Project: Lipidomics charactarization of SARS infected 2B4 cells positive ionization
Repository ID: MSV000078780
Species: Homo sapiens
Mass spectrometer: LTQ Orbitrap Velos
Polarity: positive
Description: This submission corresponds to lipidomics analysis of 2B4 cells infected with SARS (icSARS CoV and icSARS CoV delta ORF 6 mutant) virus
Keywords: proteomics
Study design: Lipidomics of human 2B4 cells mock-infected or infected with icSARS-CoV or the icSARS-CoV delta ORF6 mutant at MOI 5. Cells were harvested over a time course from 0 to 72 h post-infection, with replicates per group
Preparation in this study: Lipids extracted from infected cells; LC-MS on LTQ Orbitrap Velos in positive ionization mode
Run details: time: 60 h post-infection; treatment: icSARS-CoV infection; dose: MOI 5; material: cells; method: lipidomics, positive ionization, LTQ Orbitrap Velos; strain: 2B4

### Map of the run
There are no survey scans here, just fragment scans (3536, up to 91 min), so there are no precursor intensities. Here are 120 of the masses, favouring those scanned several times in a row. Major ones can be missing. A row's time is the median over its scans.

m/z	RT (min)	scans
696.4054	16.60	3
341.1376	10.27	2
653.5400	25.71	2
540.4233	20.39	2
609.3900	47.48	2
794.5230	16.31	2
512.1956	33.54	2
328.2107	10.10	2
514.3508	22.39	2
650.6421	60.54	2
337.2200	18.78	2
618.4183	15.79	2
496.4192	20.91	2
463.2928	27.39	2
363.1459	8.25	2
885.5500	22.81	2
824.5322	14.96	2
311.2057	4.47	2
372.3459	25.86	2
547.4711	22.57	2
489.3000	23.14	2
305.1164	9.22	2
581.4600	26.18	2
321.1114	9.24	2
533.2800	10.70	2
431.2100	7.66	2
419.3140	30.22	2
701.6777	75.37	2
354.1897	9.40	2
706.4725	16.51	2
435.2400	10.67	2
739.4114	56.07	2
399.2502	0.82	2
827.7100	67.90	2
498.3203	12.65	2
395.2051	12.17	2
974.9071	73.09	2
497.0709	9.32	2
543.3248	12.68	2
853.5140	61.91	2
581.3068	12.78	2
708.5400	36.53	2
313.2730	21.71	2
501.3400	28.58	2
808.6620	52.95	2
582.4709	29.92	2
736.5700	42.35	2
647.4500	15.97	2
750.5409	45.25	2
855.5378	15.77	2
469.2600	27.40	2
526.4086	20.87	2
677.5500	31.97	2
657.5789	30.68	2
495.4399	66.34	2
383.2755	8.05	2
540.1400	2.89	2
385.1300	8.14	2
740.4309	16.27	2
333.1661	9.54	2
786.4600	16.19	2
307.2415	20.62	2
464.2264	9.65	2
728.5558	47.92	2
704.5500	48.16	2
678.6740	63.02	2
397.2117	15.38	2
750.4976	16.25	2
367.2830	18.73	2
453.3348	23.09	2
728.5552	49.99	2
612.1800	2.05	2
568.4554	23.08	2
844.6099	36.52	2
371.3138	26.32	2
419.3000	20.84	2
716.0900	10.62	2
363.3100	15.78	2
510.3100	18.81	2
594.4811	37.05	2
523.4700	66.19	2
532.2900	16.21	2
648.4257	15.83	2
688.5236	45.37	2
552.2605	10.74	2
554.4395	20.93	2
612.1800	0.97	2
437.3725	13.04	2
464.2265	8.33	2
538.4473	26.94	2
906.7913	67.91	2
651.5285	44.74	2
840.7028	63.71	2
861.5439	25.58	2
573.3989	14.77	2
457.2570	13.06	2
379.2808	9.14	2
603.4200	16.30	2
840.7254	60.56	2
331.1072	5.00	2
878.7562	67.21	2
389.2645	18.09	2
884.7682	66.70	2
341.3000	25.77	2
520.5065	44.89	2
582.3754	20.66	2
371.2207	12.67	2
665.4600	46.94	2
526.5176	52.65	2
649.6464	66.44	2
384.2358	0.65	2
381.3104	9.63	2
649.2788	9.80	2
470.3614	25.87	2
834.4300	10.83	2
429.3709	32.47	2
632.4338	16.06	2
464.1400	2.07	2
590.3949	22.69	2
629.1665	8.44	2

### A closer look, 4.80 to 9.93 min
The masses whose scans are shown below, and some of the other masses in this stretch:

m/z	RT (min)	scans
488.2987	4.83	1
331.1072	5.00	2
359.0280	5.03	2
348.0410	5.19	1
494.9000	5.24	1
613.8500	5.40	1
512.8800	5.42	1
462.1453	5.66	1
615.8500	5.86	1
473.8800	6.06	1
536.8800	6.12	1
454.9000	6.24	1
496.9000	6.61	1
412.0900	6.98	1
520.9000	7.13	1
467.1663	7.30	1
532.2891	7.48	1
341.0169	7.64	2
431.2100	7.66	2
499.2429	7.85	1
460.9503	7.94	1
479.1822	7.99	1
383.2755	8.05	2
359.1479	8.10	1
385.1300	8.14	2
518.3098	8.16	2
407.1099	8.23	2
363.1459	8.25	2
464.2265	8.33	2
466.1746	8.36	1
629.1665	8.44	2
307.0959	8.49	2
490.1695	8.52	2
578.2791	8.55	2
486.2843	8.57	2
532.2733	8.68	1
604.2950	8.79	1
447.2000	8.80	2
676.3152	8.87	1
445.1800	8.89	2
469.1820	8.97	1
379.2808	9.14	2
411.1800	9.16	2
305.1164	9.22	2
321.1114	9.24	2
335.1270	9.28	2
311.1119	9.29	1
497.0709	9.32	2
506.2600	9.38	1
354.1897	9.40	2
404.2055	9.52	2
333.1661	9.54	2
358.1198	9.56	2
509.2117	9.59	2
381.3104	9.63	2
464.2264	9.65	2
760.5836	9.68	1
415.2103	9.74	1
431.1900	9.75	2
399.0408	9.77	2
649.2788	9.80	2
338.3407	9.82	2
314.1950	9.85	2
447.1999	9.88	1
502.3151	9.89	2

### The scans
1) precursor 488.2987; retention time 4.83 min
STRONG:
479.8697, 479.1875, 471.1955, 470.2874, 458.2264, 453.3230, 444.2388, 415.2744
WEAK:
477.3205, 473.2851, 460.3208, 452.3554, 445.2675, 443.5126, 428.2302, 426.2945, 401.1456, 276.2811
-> Best ion formula, uncertain: C28H42NO6+. Much of the strong signal is not assigned to this ion.

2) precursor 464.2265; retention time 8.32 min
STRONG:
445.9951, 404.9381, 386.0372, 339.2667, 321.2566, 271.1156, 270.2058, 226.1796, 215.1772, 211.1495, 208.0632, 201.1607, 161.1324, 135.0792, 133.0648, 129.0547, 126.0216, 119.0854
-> Best ion formula, uncertain: C24H34NO8+. A better scan would help confirm this.

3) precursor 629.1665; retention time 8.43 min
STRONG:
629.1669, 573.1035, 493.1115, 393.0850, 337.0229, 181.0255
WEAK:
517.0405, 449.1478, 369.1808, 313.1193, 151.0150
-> Neutral losses: C4H8 to 573.1035. Candidate ion formulas, none certain: C20H38O20P+, score 0.61; C25H34NaO17+, score 0.38. The first would be C20H37O20P as [M+H]+. Assuming C20H38O20P+: assigned product ions: 573.1035 C16H30O20P+, 517.0405 C12H22O20P+, 493.1115 C19H26O13P+, 449.1478 C15H29O15+, 393.0850 C11H21O15+, 313.1193 C15H22O5P+, 181.0255 C5H10O5P+, 151.0150 C4H8O4P+.

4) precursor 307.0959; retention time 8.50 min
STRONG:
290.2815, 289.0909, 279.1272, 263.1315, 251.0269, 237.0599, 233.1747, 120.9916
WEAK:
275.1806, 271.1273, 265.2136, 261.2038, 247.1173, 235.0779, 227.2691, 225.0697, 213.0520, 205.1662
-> Ion formula C19H15O4+; adduct and structure open. A better scan would help confirm this. Much of the strong signal is not assigned to this ion.

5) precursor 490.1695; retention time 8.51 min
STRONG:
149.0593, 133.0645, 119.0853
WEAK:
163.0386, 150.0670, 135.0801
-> Candidate ion formulas, none certain: C24H28NO10+, score 0.86. Assuming C24H28NO10+: fragments: 163.0386 C9H7O3+, 149.0593 C9H9O2+, 135.0801 C9H11O+, 133.0645 C9H9O+, 119.0853 C9H11+.

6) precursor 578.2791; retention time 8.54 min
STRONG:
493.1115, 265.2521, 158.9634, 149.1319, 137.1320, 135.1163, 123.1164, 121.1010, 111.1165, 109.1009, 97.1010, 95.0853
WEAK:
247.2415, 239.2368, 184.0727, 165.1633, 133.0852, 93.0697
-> By mass alone: 165.1633 C12H21+, 149.1319 C11H17+, 137.1320 C10H17+, 135.1163 C10H15+, 123.1164 C9H15+, 121.1010 C9H13+, 111.1165 C8H15+, 109.1009 C8H13+, 97.1010 C7H13+, 95.0853 C7H11+, 93.0697 C7H9+.

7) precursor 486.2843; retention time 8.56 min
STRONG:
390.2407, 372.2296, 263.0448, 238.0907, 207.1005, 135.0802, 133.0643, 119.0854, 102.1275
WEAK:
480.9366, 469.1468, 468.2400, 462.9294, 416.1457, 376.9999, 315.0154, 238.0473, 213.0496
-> By mass alone: 135.0802 C9H11O+, 119.0854 C9H11+, 102.1275 C6H16N+.

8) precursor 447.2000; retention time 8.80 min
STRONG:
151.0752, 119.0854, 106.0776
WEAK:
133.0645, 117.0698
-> Likely formula C24H30O8 ([M+H]+, ion C24H31O8+). (p = 0.72).
Ranked candidates for C24H30O8 [M+H]+:
13% COc1ccc(C2OC3COC(c4ccc(C)c(C)c4)OC3C(C(O)CO)O2)cc1OC
9% COc1ccc(C2OCC3OC(c4ccc(C)c(C)c4)OC(C(O)CO)C3O2)cc1OC
78% something else
Fragment ions:
106.0776: C8H10+•
117.0698: C9H9+
119.0854: C9H11+
133.0645: C9H9O+
151.0752: C9H11O2+

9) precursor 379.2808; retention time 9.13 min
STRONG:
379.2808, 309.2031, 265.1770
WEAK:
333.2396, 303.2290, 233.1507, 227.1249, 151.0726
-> Candidate ion formulas, none certain: C21H40NaO4+, score 0.20.

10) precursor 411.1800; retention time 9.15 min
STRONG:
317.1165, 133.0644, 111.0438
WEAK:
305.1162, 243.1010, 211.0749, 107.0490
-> By mass alone: 111.0438 C6H7O2+, 107.0490 C7H7O+. Candidate ion formulas, none certain: C24H27O6+, score 0.33.

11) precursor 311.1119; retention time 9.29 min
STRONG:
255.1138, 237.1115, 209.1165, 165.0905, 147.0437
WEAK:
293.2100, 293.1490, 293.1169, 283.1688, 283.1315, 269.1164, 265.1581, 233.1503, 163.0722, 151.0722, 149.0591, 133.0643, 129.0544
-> Likely formula C15H18O7 ([M+H]+, ion C15H19O7+). (p = 0.93).
Fragment ions:
129.0544: C6H9O3+
133.0643: C9H9O+
147.0437: C9H7O2+
149.0591: C9H9O2+
165.0905: C10H13O2+
209.1165: C12H17O3+
237.1115: C13H17O4+ (C2H2O3 lost)

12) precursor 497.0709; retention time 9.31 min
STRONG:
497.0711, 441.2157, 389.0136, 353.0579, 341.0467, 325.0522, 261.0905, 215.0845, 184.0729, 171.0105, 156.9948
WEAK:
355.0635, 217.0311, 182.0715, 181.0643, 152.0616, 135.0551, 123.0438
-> [M+H]+ of C25H20O7S2, probably COc1ccc(S(=O)(=O)c2ccc(Oc3ccc(S(=O)(=O)c4ccc(O)cc4)cc3)cc2)cc1. (p = 0.71). Class: Benzene and substituted derivatives.
Ranked candidates for C25H20O7S2 [M+H]+:
71% COc1ccc(S(=O)(=O)c2ccc(Oc3ccc(S(=O)(=O)c4ccc(O)cc4)cc3)cc2)cc1
29% something else
Fragment ions:
123.0438: C7H7O2+
152.0616: C12H8+•
156.9948: C6H5O3S+
171.0105: C7H7O3S+
181.0643: C13H9O+
182.0715: C13H10O+•
215.0845: C17H11+
217.0311: C12H9O2S+
261.0905: C18H13O2+
325.0522: C18H13O4S+
341.0467: C18H13O5S+
355.0635: C19H15O5S+
389.0136: C18H13O6S2+
497.0711: C25H21O7S2+ precursor

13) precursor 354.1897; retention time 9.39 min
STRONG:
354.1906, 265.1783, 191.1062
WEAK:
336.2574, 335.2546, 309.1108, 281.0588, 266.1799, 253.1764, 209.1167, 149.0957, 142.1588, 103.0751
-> By mass alone: 149.0957 C10H13O+, 142.1588 C9H20N+. Candidate ion formulas, none certain: C18H28NO6+, score 0.48.

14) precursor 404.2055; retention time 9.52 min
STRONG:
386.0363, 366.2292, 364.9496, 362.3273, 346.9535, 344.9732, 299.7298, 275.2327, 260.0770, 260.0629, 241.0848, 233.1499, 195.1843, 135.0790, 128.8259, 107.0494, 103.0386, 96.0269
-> Best ion formula, uncertain: C22H30NO6+. A better scan would help confirm this.

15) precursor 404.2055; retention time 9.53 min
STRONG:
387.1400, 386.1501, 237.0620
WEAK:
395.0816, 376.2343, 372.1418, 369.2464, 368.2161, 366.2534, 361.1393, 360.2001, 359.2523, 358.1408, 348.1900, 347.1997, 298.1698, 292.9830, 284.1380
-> Best ion formula, uncertain: C22H30NO6+. A better scan would help confirm this. Much of the strong signal is not assigned to this ion.

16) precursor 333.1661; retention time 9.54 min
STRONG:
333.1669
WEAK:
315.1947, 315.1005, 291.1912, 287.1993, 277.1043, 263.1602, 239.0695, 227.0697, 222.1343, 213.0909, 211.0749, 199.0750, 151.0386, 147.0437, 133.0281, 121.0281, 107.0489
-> Reads as calcium adduct ion (CaC11H30N2O5Na+). (p = 0.51)

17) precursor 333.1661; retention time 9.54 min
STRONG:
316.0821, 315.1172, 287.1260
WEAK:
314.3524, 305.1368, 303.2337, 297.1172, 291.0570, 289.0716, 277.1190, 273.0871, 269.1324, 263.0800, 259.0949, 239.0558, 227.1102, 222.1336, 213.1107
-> Best ion formula, uncertain: C17H26NaO5+. A better scan would help confirm this. Much of the strong signal is not assigned to this ion.

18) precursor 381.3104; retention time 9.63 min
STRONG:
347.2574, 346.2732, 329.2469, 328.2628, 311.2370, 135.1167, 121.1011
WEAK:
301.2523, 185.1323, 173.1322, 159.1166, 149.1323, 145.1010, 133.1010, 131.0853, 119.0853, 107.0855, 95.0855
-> Neutral losses: H2O + NH3 to 346.2732. By mass alone: 173.1322 C13H17+, 159.1166 C12H15+, 149.1323 C11H17+, 145.1010 C11H13+, 135.1167 C10H15+, 133.1010 C10H13+, 131.0853 C10H11+, 121.1011 C9H13+, 119.0853 C9H11+, 107.0855 C8H11+, 95.0855 C7H11+. Candidate ion formulas, none certain: C22H41N2O3+, score 0.12.

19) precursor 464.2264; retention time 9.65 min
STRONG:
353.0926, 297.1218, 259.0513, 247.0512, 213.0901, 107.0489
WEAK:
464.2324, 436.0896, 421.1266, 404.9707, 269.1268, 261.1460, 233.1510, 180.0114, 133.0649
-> Best ion formula, uncertain: C25H30N5O4+. (p = 0.59).
Ranked candidates for C25H26N4O4 [M+NH4]+:
20% CC(=O)Nc1ccc(NC(=O)Cn2c(=O)cc(C(=O)N3CCCCC3)c3ccccc32)cc1
80% something else
Fragment ions:
107.0489: C7H7O+
133.0649: C9H9O+
213.0901: C14H13O2+
261.1460: C14H19N3O2+•
297.1218: C17H17N2O3+
464.2324: C25H30N5O4+ precursor

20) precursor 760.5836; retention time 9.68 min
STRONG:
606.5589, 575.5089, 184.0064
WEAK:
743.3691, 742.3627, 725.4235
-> Tentatively the lipid PC 34:1 (C42H83NO8P, [M]+). (p = 0.66).
Fragment ions:
606.5589: C35H77NO4P+

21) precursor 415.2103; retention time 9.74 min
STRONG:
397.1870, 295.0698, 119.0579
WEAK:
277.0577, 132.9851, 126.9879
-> Best ion formula, uncertain: C24H31O6+. A better scan would help confirm this. Much of the strong signal is not assigned to this ion.

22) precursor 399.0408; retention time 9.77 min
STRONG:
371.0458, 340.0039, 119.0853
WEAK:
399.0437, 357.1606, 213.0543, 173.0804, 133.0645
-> Neutral losses: CO to 371.0458. By mass alone: 119.0853 C9H11+. Candidate ion formulas, none certain: C14H15N4O6S2+, score 0.40; C11H16N2O12P+, score 0.22.

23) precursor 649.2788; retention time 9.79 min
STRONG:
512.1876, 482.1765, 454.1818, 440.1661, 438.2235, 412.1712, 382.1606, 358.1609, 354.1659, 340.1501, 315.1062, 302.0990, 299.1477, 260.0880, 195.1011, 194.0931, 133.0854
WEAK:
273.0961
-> Unknown.

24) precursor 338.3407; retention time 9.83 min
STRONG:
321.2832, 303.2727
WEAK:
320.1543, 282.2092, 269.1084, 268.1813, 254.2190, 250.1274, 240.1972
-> Ion formula C22H44NO+; adduct and structure open. A better scan would help confirm this. Much of the strong signal is not assigned to this ion.

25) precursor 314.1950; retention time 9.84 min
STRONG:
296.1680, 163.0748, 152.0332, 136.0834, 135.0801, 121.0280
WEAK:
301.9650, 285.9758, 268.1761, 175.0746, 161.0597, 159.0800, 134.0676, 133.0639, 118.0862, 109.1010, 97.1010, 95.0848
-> By mass alone: 118.0862 C5H12NO2+, 109.1010 C8H13+, 97.1010 C7H13+, 95.0848 C7H11+.

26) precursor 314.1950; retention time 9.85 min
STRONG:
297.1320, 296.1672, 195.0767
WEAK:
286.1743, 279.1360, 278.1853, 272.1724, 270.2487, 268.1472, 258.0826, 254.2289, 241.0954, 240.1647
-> Best ion formula, uncertain: C16H28NO5+. This spectrum alone may not be enough to confirm it. Much of the strong signal is not assigned to this ion.

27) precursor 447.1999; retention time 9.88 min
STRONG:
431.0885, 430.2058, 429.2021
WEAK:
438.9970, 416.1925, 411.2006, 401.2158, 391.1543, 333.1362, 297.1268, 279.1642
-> Ion formula C24H31O8+; adduct and structure open. A better scan would help confirm this. Much of the strong signal is not assigned to this ion.

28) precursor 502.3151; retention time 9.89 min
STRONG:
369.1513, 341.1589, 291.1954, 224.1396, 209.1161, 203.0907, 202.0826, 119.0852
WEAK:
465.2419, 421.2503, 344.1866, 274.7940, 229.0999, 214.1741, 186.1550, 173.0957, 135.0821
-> Best ion formula, uncertain: C29H44NO6+. (p = 0.61).
Fragment ions:
119.0852: C9H11+
173.0957: C12H13O+
203.0907: C9H15O5+
209.1161: C12H17O3+
224.1396: C13H20O3+•
229.0999: C18H13+
291.1954: C18H27O3+
344.1866: C20H26NO4+

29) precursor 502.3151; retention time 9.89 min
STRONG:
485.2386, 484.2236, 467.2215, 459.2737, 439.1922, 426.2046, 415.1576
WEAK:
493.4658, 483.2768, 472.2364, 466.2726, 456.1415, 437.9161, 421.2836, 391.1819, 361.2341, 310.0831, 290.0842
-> Ion formula C29H44NO6+; adduct and structure open. A better scan would help confirm this. Much of the strong signal is not assigned to this ion.

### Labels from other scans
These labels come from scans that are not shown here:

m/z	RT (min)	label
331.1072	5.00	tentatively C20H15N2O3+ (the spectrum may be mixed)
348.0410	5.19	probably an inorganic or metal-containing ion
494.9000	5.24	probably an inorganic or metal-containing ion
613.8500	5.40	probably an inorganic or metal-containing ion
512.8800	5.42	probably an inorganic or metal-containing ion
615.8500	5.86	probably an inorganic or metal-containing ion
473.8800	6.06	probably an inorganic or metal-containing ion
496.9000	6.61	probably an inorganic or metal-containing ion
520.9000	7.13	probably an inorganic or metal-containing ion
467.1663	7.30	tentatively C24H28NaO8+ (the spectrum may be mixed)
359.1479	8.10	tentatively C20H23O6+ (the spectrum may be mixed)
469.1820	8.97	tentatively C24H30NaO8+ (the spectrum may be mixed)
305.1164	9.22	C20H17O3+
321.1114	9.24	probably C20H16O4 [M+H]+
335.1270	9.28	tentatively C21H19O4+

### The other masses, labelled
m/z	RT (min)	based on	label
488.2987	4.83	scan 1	tentatively C28H42NO6+ (the spectrum may be mixed)
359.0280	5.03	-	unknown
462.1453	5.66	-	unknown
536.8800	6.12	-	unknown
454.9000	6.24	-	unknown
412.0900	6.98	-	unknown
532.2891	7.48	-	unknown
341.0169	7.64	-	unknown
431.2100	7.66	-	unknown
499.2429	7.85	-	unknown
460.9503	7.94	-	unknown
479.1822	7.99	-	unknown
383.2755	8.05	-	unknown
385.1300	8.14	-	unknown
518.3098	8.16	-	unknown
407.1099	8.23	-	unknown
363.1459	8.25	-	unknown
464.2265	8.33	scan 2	tentatively C24H34NO8+
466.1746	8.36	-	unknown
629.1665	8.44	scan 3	unknown
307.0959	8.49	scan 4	probably C19H15O4+ (the spectrum may be mixed)
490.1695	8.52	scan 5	unknown
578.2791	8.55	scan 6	unknown
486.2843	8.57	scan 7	unknown
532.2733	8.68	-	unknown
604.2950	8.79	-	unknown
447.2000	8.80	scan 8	probably C24H30O8 [M+H]+
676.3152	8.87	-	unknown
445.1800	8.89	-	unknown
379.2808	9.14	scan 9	unknown
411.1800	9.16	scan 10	unknown
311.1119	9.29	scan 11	probably C15H18O7 [M+H]+
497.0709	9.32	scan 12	likely COc1ccc(S(=O)(=O)c2ccc(Oc3ccc(S(=O)(=O)c4ccc(O)cc4)cc3)cc2)cc1, C25H20O7S2 [M+H]+
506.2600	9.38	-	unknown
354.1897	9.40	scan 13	unknown
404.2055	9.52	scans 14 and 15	tentatively C22H30NO6+
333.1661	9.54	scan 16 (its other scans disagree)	probably a calcium adduct ion
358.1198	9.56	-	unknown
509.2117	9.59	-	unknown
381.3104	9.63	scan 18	unknown
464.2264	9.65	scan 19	tentatively C25H30N5O4+
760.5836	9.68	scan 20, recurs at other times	tentatively PC 34:1, C42H83NO8P [M]+ (perhaps background, or a peak's tail)
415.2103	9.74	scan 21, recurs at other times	tentatively C24H31O6+ (the spectrum may be mixed) (perhaps background, or a peak's tail)
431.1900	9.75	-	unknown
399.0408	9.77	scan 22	unknown
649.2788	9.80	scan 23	unknown
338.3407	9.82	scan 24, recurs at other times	probably C22H44NO+ (the spectrum may be mixed) (perhaps background, or a peak's tail)
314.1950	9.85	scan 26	tentatively C16H28NO5+ (the spectrum may be mixed)
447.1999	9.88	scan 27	probably C24H31O8+ (the spectrum may be mixed)
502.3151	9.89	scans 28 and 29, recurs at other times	tentatively C29H44NO6+ (perhaps background, or a peak's tail)